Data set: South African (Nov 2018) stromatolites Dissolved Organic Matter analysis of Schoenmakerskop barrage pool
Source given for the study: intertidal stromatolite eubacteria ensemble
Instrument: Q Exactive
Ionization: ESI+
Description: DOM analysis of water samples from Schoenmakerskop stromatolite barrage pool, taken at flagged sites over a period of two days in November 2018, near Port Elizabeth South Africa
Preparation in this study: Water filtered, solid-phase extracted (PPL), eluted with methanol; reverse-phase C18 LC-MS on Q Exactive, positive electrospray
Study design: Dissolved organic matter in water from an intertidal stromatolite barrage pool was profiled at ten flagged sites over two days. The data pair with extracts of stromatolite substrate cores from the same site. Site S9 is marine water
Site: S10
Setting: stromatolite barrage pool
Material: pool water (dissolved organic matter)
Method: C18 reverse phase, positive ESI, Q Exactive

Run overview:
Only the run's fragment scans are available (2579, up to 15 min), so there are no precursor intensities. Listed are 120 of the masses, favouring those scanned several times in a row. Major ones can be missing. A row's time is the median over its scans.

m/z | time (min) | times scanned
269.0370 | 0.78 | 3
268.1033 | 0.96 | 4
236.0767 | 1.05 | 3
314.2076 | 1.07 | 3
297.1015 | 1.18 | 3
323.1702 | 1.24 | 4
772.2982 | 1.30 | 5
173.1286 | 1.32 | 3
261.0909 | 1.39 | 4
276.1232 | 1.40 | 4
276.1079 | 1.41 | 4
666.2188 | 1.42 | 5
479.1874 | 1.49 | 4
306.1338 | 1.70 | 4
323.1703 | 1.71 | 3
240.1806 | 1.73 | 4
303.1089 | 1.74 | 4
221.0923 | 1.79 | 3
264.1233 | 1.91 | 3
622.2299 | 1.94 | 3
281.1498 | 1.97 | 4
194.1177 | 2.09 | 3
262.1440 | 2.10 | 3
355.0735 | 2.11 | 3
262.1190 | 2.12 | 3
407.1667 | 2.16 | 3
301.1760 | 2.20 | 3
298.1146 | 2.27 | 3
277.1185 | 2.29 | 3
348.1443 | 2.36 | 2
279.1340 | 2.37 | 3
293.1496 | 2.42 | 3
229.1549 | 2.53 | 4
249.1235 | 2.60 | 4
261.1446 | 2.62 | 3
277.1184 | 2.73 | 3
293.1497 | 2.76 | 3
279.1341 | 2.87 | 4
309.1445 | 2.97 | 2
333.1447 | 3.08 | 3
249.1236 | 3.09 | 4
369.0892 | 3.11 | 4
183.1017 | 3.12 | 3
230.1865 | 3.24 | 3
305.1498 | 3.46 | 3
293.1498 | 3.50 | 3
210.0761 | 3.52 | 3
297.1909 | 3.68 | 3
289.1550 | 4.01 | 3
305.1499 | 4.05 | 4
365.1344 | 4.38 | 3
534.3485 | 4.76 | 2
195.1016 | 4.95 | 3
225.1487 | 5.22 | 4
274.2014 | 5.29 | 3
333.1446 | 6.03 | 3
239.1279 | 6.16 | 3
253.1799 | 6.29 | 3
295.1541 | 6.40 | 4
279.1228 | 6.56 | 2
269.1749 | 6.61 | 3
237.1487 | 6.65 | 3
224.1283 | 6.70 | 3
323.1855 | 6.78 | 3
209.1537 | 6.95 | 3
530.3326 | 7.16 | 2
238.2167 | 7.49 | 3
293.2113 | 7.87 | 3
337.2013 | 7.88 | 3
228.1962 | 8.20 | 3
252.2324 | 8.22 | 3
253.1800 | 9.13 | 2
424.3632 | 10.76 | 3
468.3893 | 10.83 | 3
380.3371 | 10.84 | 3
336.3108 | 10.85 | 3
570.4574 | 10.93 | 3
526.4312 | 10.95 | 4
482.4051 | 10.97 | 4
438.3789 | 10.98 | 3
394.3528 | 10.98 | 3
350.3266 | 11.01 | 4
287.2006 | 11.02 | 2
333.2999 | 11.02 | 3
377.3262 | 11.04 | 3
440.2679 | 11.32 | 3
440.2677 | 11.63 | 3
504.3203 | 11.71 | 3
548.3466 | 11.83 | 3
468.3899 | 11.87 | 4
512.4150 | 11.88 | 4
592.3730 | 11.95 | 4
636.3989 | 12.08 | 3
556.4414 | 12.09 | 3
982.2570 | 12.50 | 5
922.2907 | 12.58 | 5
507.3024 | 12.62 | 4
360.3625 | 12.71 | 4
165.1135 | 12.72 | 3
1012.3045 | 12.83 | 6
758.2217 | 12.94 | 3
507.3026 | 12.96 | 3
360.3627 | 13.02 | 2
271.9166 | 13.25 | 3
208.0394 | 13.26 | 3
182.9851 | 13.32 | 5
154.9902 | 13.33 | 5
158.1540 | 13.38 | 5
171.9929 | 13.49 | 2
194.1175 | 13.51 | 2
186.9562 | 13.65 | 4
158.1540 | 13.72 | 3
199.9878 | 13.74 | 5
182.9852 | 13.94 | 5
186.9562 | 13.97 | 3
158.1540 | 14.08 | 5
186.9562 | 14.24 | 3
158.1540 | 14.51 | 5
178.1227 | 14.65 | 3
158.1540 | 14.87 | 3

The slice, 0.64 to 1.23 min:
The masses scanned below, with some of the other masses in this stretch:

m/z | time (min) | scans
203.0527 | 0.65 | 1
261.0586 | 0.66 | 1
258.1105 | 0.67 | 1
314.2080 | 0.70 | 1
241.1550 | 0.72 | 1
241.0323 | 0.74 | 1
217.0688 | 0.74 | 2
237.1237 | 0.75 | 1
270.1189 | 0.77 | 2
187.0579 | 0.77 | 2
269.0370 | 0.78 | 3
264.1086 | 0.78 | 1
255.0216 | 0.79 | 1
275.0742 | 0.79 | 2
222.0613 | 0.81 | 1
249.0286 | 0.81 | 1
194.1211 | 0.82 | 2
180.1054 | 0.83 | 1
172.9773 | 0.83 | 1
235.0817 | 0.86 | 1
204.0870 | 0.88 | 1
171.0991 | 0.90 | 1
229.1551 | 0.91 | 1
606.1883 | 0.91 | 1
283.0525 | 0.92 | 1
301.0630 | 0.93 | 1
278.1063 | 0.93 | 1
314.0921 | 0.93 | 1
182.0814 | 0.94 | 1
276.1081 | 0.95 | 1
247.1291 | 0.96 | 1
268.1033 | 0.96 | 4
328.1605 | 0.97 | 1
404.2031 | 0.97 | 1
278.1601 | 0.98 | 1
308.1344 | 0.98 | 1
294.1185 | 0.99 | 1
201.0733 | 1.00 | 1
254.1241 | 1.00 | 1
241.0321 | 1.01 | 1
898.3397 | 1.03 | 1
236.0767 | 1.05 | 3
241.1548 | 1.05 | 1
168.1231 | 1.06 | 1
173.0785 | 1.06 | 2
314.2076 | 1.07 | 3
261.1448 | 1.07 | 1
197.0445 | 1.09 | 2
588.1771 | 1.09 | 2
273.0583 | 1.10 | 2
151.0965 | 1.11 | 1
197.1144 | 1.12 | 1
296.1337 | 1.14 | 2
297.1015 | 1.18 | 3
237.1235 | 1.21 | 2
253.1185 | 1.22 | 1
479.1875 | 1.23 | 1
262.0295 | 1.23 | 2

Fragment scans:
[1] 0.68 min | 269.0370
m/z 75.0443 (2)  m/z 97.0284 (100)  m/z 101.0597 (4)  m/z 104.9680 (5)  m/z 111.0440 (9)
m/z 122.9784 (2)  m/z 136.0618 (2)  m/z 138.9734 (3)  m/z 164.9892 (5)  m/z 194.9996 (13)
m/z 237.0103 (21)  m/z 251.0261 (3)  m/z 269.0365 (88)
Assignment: Precursor loses CH4O to 237.0103. Formula candidates: C16H10ClO2+ 0.18. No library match.

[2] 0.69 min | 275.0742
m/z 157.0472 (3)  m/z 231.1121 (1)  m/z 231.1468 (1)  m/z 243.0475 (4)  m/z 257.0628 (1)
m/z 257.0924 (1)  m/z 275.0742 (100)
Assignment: Precursor loses H2O to 257.0628, CH4O to 243.0475. Formula candidates: C9H16NaO8+ 0.58. If right, neutral C9H16O8, [M+Na]+. Assuming C9H16NaO8+: assigned ions: 257.0628 C9H14NaO7+, 243.0475 C8H12NaO7+, 157.0472 C5H10NaO4+. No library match.

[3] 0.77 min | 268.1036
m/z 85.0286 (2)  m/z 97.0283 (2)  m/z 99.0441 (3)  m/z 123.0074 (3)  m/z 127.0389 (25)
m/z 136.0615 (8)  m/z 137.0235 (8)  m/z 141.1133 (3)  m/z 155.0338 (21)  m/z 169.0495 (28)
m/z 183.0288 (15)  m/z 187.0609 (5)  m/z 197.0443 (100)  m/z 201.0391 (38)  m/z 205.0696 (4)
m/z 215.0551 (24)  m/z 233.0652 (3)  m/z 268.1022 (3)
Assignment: Ion C9H18NO8+, likely [M+NH4]+ of C9H14O8; structure open.
Peak assignments: 127.0389 C6H7O3+; 137.0235 C7H5O3+; 155.0338 C7H7O4+; 169.0495 C8H9O4+; 183.0288 C8H7O5+; 187.0609 C8H11O5+; 197.0443 C9H9O5+; 201.0391 C8H9O6+; 215.0551 C9H11O6+; 268.1022 C9H18NO8+ precursor

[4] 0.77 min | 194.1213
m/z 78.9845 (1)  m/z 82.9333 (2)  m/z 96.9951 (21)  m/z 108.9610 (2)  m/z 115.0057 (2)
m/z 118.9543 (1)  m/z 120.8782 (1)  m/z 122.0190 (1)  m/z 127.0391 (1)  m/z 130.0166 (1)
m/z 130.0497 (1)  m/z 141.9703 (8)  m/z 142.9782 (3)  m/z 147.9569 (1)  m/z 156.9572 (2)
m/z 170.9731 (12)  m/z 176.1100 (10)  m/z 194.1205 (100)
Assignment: Precursor loses H2O to 176.1100. Formula: undetermined. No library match.

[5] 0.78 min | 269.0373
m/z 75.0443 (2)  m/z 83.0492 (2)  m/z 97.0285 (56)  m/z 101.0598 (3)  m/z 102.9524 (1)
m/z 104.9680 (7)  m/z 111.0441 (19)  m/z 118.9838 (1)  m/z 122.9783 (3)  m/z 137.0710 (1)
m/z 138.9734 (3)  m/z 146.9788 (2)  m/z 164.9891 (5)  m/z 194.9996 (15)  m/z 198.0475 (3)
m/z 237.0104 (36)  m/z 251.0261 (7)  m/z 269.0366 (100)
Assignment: Precursor loses H2O to 251.0261, CH4O to 237.0104. Formula candidates: C16H10ClO2+ 0.08. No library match.

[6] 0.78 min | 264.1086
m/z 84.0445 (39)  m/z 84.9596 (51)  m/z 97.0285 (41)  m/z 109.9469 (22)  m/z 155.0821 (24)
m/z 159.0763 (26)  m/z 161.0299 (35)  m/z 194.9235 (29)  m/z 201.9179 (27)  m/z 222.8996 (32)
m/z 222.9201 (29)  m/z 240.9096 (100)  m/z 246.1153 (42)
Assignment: Precursor loses C6H12O6 to 84.0445. Fragments with one fitting formula: 159.0763 C6H11N2O3+, 97.0285 C5H5O2+, 84.0445 C4H6NO+. Formula: undetermined. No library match.

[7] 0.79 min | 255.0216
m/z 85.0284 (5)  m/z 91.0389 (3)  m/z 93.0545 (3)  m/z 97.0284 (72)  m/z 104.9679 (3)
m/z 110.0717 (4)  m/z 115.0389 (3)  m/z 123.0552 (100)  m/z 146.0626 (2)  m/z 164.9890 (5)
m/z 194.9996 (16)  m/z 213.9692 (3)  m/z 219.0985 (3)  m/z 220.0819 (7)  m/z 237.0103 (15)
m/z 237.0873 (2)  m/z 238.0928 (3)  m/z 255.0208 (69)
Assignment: Precursor loses H2O to 237.0103, C2H4O2 to 194.9996. Formula: undetermined. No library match.

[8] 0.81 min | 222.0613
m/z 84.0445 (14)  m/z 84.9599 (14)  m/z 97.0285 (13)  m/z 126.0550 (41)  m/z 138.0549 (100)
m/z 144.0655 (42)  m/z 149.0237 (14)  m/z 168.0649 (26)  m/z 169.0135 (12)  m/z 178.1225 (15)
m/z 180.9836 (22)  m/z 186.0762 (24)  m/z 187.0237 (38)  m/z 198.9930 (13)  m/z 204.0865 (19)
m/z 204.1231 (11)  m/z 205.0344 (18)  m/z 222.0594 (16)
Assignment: Precursor loses NH3 to 205.0344, H2O + NH3 to 187.0237. Fragments with one fitting formula: 144.0655 C6H10NO3+, 84.0445 C4H6NO+. Formula: undetermined. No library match.

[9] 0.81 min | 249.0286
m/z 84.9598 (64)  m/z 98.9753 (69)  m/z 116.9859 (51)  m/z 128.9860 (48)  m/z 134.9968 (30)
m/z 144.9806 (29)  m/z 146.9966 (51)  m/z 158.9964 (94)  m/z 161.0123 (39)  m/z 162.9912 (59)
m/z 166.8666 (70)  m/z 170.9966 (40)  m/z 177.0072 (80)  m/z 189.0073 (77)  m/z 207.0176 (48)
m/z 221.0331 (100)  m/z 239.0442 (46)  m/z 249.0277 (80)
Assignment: Probably not a sample metabolite as such: calcium adduct ion, CaC7H13O7+.

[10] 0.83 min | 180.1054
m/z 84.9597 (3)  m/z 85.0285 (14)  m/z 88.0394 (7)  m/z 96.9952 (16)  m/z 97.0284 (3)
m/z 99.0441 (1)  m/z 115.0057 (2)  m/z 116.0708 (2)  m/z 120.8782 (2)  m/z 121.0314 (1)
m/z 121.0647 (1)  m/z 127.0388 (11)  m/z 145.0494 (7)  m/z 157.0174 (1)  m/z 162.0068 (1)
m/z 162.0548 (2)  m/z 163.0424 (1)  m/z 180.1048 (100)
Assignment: Formula: undetermined. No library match.

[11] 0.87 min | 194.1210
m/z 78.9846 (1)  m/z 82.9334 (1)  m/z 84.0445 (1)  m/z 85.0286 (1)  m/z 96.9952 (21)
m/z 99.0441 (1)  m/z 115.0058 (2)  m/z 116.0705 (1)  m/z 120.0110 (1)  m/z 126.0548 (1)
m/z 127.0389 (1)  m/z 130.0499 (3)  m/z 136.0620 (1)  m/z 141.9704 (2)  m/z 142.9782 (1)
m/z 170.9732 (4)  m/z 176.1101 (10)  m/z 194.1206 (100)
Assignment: Precursor loses H2O to 176.1101. Formula: undetermined. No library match.

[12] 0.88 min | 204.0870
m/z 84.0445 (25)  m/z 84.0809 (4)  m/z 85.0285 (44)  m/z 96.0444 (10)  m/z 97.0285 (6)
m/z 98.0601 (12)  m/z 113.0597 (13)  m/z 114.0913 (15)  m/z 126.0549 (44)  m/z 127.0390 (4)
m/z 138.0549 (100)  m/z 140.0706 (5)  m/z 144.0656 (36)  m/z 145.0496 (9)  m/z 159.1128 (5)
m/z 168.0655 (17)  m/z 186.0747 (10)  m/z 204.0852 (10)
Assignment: [M+H-H2O]+ of C8H15NO6; best candidate, uncertain: N-acetylglucosamine, CC(=O)NC1C(O)OC(CO)C(O)C1O.
Peak assignments: 84.0445 C4H6NO+; 84.0809 C5H10N+; 85.0285 C4H5O2+; 96.0444 C5H6NO+; 97.0285 C5H5O2+; 98.0601 C5H8NO+; 113.0597 C6H9O2+; 114.0913 C6H12NO+; 126.0549 C6H8NO2+; 127.0390 C6H7O3+; 138.0549 C7H8NO2+; 140.0706 C7H10NO2+; 144.0656 C6H10NO3+; 145.0496 C6H9O4+; 168.0655 C8H10NO3+; 204.0852 C8H14NO5+ precursor
Ranked candidates: N-acetylglucosamine, CC(=O)NC1C(O)OC(CO)C(O)C1O as [M+H-H2O]+, p=0.55; N-Acetyl-glucopyranosylamine, CC(=O)NC1OC(CO)C(O)C(O)C1O as [M+H-H2O]+, p=0.09; CC1=NC2C(O1)OC(CO)C(O)C2O as [M+H]+, p=0.03; not listed, p=0.33

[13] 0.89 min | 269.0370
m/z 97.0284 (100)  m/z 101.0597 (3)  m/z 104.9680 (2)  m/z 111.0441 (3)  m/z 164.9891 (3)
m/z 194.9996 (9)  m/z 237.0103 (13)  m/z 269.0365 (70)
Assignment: Precursor loses CH4O to 237.0103. Formula candidates: C16H10ClO2+ 0.19. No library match.

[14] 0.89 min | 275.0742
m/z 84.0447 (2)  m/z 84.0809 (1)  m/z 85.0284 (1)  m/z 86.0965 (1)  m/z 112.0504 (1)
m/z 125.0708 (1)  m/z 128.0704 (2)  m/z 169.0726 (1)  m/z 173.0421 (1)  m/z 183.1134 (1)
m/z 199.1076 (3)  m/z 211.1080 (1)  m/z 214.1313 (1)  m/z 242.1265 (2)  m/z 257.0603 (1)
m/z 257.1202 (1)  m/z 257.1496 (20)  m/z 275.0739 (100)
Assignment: Best ion formula, uncertain: C9H16NaO8+. This spectrum alone may not be enough to confirm it.

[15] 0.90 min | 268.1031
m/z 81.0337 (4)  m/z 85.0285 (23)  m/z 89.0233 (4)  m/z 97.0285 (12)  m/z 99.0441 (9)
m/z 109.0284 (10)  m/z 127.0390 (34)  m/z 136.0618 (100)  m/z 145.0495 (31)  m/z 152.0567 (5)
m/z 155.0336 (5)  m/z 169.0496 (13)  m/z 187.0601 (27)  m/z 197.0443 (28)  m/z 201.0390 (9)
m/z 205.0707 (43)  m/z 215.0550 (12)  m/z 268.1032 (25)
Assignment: Ion C9H18NO8+, likely [M+NH4]+ of C9H14O8; structure open. This scan alone may not settle the call.
Peak assignments: 85.0285 C4H5O2+; 97.0285 C5H5O2+; 99.0441 C5H7O2+; 109.0284 C6H5O2+; 127.0390 C6H7O3+; 145.0495 C6H9O4+; 155.0336 C7H7O4+; 169.0496 C8H9O4+; 187.0601 C8H11O5+; 197.0443 C9H9O5+; 201.0390 C8H9O6+; 205.0707 C8H13O6+; 215.0550 C9H11O6+; 268.1032 C9H18NO8+ precursor

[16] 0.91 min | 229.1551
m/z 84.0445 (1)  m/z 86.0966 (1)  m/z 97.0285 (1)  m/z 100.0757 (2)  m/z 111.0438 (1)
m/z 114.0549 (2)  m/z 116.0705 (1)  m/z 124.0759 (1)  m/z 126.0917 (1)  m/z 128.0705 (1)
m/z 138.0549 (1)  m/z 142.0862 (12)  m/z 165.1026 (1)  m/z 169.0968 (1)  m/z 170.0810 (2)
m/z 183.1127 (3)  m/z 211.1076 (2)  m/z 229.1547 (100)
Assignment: Ion C11H21N2O3+, likely [M+H]+ of C11H20N2O3; structure open. This scan alone may not settle the call.
Peak assignments: 84.0445 C4H6NO+; 86.0966 C5H12N+; 97.0285 C5H5O2+; 100.0757 C5H10NO+; 111.0438 C6H7O2+; 114.0549 C5H8NO2+; 116.0705 C5H10NO2+; 124.0759 C7H10NO+; 126.0917 C7H12NO+; 128.0705 C6H10NO2+; 142.0862 C7H12NO2+; 165.1026 C9H13N2O+; 169.0968 C8H13N2O2+; 170.0810 C8H12NO3+; 183.1127 C9H15N2O2+; 229.1547 C11H21N2O3+ precursor

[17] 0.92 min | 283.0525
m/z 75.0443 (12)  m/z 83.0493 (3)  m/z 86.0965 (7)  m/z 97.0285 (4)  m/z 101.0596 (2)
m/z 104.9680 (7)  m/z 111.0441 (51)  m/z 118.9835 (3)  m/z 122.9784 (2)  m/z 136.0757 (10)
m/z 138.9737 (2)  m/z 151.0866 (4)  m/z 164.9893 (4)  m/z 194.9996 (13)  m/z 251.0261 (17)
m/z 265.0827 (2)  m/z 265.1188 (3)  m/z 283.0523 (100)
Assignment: Precursor loses CH4O to 251.0261. Fragments with one fitting formula: 97.0285 C5H5O2+, 83.0493 C5H7O+, 75.0443 C3H7O2+. Formula: undetermined. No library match.

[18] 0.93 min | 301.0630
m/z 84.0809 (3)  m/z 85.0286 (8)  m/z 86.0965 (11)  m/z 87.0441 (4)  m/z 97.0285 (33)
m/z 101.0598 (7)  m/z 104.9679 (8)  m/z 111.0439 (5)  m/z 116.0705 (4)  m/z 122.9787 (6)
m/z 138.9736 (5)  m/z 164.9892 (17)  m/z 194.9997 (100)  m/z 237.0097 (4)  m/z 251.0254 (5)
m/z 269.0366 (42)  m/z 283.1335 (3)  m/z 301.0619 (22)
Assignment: Precursor loses CH4O to 269.0366. Fragments with one fitting formula: 101.0598 C5H9O2+, 97.0285 C5H5O2+, 86.0965 C5H12N+, 85.0286 C4H5O2+. Formula: undetermined. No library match.

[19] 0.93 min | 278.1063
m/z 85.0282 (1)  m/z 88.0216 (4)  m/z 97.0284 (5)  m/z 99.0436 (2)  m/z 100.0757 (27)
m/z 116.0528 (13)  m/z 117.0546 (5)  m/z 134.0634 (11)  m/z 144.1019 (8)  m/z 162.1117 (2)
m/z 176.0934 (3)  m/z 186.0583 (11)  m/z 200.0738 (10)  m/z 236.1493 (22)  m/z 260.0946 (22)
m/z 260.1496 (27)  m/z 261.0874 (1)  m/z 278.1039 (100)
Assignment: Precursor loses H2O to 260.0946, C6H10O5 to 116.0528. Fragments with one fitting formula: 144.1019 C7H14NO2+, 100.0757 C5H10NO+, 99.0436 C5H7O2+, 97.0284 C5H5O2+, 85.0282 C4H5O2+. Formula: undetermined. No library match.

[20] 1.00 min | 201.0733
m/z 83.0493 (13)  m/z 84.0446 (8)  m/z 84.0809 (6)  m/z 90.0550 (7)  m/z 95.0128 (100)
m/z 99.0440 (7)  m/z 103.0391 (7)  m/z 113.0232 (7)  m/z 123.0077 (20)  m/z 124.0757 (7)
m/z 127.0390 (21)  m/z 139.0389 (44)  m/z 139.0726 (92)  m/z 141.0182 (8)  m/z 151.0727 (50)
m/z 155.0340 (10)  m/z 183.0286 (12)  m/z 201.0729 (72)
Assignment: Ion C7H14NaO5+, likely [M+Na]+ of C7H14O5; structure open. This scan alone may not settle the call.
Peak assignments: 83.0493 C5H7O+; 95.0128 C5H3O2+; 99.0440 C5H7O2+; 103.0391 C4H7O3+; 113.0232 C5H5O3+; 127.0390 C6H7O3+; 139.0726 C6H12NaO2+; 201.0729 C7H14NaO5+ precursor

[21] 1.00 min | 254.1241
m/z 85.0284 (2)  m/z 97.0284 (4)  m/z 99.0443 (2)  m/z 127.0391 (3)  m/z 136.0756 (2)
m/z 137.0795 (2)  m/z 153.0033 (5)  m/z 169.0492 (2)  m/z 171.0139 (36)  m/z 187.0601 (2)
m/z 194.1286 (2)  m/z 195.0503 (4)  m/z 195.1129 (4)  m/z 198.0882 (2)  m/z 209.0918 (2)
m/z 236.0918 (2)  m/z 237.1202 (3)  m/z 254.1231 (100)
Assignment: Formula: undetermined. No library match.

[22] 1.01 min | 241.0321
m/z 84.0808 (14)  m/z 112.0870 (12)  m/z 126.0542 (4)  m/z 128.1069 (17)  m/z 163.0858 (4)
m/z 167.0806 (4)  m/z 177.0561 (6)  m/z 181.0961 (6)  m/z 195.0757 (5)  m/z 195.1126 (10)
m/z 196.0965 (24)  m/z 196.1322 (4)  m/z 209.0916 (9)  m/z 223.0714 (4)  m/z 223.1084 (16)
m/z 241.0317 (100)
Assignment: Formula: undetermined. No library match.

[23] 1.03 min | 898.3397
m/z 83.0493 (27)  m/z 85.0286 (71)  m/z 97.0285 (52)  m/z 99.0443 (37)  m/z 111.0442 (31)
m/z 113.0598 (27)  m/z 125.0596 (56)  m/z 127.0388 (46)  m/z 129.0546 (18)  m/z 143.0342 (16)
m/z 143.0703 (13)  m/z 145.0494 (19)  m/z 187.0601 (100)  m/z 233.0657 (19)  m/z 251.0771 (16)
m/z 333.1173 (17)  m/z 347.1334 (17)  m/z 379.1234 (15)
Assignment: Best ion formula, uncertain: C34H60NO26+.
Peak assignments: 83.0493 C5H7O+; 85.0286 C4H5O2+; 97.0285 C5H5O2+; 99.0443 C5H7O2+; 111.0442 C6H7O2+; 113.0598 C6H9O2+; 125.0596 C7H9O2+; 127.0388 C6H7O3+; 129.0546 C6H9O3+; 143.0342 C6H7O4+; 143.0703 C7H11O3+; 145.0494 C6H9O4+; 187.0601 C8H11O5+; 233.0657 C9H13O7+; 333.1173 C14H21O9+; 347.1334 C15H23O9+; 379.1234 C15H23O11+

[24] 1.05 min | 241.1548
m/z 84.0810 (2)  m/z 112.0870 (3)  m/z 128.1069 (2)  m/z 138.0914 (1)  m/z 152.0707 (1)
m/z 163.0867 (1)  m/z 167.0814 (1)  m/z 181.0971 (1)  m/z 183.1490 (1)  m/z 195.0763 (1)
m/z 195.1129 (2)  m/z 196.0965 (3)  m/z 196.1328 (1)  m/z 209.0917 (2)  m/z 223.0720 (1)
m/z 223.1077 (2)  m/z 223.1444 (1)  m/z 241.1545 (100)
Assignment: Best ion formula, uncertain: C12H21N2O3+.
Peak assignments: 84.0810 C5H10N+; 128.1069 C7H14NO+; 138.0914 C8H12NO+; 152.0707 C8H10NO2+; 163.0867 C9H11N2O+; 167.0814 C8H11N2O2+; 181.0971 C9H13N2O2+; 183.1490 C10H19N2O+; 195.1129 C10H15N2O2+; 196.0965 C10H14NO3+; 196.1328 C11H18NO2+; 223.1444 C12H19N2O2+; 241.1545 C12H21N2O3+ precursor

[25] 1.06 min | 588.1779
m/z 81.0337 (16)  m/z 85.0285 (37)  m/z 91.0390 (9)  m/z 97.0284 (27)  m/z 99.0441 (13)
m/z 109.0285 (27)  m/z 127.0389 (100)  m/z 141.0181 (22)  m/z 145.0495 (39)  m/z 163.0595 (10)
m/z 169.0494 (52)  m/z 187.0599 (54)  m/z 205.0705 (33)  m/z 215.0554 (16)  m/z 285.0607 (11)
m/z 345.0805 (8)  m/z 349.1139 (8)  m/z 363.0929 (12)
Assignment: Ion C21H34NO18+, likely [M+NH4]+ of C21H30O18; structure open.
Peak assignments: 81.0337 C5H5O+; 85.0285 C4H5O2+; 91.0390 C3H7O3+; 97.0284 C5H5O2+; 99.0441 C5H7O2+; 109.0285 C6H5O2+; 127.0389 C6H7O3+; 141.0181 C6H5O4+; 145.0495 C6H9O4+; 163.0595 C6H11O5+; 169.0494 C8H9O4+; 187.0599 C8H11O5+; 205.0705 C8H13O6+; 215.0554 C9H11O6+; 285.0607 C12H13O8+; 345.0805 C14H17O10+; 349.1139 C14H21O10+; 363.0929 C14H19O11+

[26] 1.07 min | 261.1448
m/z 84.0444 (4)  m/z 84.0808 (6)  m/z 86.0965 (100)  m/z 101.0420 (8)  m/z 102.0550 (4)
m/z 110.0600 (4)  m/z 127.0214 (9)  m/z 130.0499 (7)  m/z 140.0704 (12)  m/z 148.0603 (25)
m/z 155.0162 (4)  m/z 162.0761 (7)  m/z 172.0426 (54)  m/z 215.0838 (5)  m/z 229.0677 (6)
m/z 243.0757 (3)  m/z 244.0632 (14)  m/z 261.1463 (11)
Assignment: Tentatively Isoleucylglutamate, CCC(C)C(N)C(=O)NC(CCC(=O)O)C(=O)O or a related isomer (C11H20N2O5, [M+H]+).
Peak assignments: 84.0808 C5H10N+; 86.0965 C5H12N+; 130.0499 C5H8NO3+; 140.0704 C7H10NO2+; 148.0603 C5H10NO4+; 162.0761 C6H12NO4+; 261.1463 C11H21N2O5+ precursor

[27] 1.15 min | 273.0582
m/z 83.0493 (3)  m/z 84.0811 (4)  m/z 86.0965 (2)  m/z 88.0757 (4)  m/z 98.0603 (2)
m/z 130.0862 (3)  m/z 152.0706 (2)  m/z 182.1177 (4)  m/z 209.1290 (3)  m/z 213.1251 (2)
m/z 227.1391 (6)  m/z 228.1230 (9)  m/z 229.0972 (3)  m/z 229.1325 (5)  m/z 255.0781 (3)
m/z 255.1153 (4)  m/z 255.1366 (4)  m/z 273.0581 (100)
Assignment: Fragments with one fitting formula: 152.0706 C8H10NO2+, 98.0603 C5H8NO+, 83.0493 C5H7O+. Formula: undetermined. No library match.

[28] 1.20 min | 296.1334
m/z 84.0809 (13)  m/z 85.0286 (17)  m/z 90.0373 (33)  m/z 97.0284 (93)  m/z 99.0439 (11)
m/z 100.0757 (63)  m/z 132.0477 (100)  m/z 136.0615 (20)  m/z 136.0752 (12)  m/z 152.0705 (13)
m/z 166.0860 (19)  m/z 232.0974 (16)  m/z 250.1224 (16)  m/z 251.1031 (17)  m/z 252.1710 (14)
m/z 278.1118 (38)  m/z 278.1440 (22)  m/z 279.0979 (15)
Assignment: Fragments with one fitting formula: 136.0615 C5H6N5+, 100.0757 C5H10NO+, 99.0439 C5H7O2+, 97.0284 C5H5O2+, 85.0286 C4H5O2+, 84.0809 C5H10N+. Formula: undetermined. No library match.

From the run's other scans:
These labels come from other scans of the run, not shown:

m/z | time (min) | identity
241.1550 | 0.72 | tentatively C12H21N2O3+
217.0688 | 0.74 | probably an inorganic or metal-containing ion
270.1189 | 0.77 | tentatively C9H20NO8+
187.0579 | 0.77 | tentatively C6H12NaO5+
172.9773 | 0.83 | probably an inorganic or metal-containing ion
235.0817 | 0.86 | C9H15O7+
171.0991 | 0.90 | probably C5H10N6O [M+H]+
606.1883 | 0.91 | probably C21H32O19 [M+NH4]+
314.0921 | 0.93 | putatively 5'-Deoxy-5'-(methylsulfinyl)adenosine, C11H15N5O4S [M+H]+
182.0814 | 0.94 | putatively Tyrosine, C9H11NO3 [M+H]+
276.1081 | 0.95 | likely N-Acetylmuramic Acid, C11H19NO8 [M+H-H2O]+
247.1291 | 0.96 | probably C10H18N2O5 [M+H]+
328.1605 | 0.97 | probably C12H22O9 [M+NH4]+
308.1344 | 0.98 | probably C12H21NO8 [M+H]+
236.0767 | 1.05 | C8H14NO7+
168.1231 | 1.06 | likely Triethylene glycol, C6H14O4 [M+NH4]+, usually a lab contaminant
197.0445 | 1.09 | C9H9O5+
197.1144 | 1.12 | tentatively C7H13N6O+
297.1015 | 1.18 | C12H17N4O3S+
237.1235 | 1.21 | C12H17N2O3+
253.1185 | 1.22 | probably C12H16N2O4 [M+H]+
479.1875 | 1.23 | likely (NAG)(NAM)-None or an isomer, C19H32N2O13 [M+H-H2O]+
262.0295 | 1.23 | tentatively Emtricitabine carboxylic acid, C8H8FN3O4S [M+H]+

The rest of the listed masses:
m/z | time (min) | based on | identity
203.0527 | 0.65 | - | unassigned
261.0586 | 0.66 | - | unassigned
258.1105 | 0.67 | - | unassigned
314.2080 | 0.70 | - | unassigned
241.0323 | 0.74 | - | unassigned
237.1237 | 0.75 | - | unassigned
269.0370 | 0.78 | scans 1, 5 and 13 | unassigned
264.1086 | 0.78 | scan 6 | unassigned
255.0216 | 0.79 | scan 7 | unassigned
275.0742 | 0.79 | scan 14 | tentatively C9H16NaO8+
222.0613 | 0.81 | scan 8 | unassigned
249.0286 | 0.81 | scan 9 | probably a calcium adduct ion
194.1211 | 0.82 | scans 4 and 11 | unassigned
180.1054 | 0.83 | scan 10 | unassigned
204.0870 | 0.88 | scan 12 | tentatively N-acetylglucosamine, C8H15NO6 [M+H-H2O]+
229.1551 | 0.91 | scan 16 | probably C11H20N2O3 [M+H]+
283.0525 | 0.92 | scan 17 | unassigned
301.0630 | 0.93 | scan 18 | unassigned
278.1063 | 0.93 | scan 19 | unassigned
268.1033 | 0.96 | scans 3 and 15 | probably C9H14O8 [M+NH4]+
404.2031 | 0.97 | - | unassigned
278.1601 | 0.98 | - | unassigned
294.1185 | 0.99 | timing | probably [M+H]+ of the molecule that gives 276.1081 (likely N-Acetylmuramic Acid)
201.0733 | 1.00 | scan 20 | probably C7H14O5 [M+Na]+
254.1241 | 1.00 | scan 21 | unassigned
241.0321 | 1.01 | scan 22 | unassigned
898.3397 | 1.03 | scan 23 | tentatively C34H60NO26+
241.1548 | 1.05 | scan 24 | tentatively C12H21N2O3+
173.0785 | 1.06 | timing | probably [M+Na]+ of the molecule that gives 168.1231 (likely Triethylene glycol), usually a lab contaminant
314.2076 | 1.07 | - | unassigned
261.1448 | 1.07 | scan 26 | tentatively Isoleucylglutamate or an isomer, C11H20N2O5 [M+H]+
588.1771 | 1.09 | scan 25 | probably C21H30O18 [M+NH4]+
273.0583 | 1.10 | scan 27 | unassigned
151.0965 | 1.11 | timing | probably [M+H]+ of the molecule that gives 168.1231 (likely Triethylene glycol), usually a lab contaminant
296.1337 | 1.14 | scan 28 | unassigned

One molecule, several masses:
- At 0.95 min, 2 masses probably come from one molecule, likely N-Acetylmuramic Acid (C11H19NO8): 276.1081 [M+H-H2O]+ and 294.1185 [M+H]+.
- At 1.06 min, 3 masses probably come from one molecule, likely Triethylene glycol (C6H14O4), usually a lab contaminant: 168.1231 [M+NH4]+, 151.0965 [M+H]+ and 173.0785 [M+Na]+.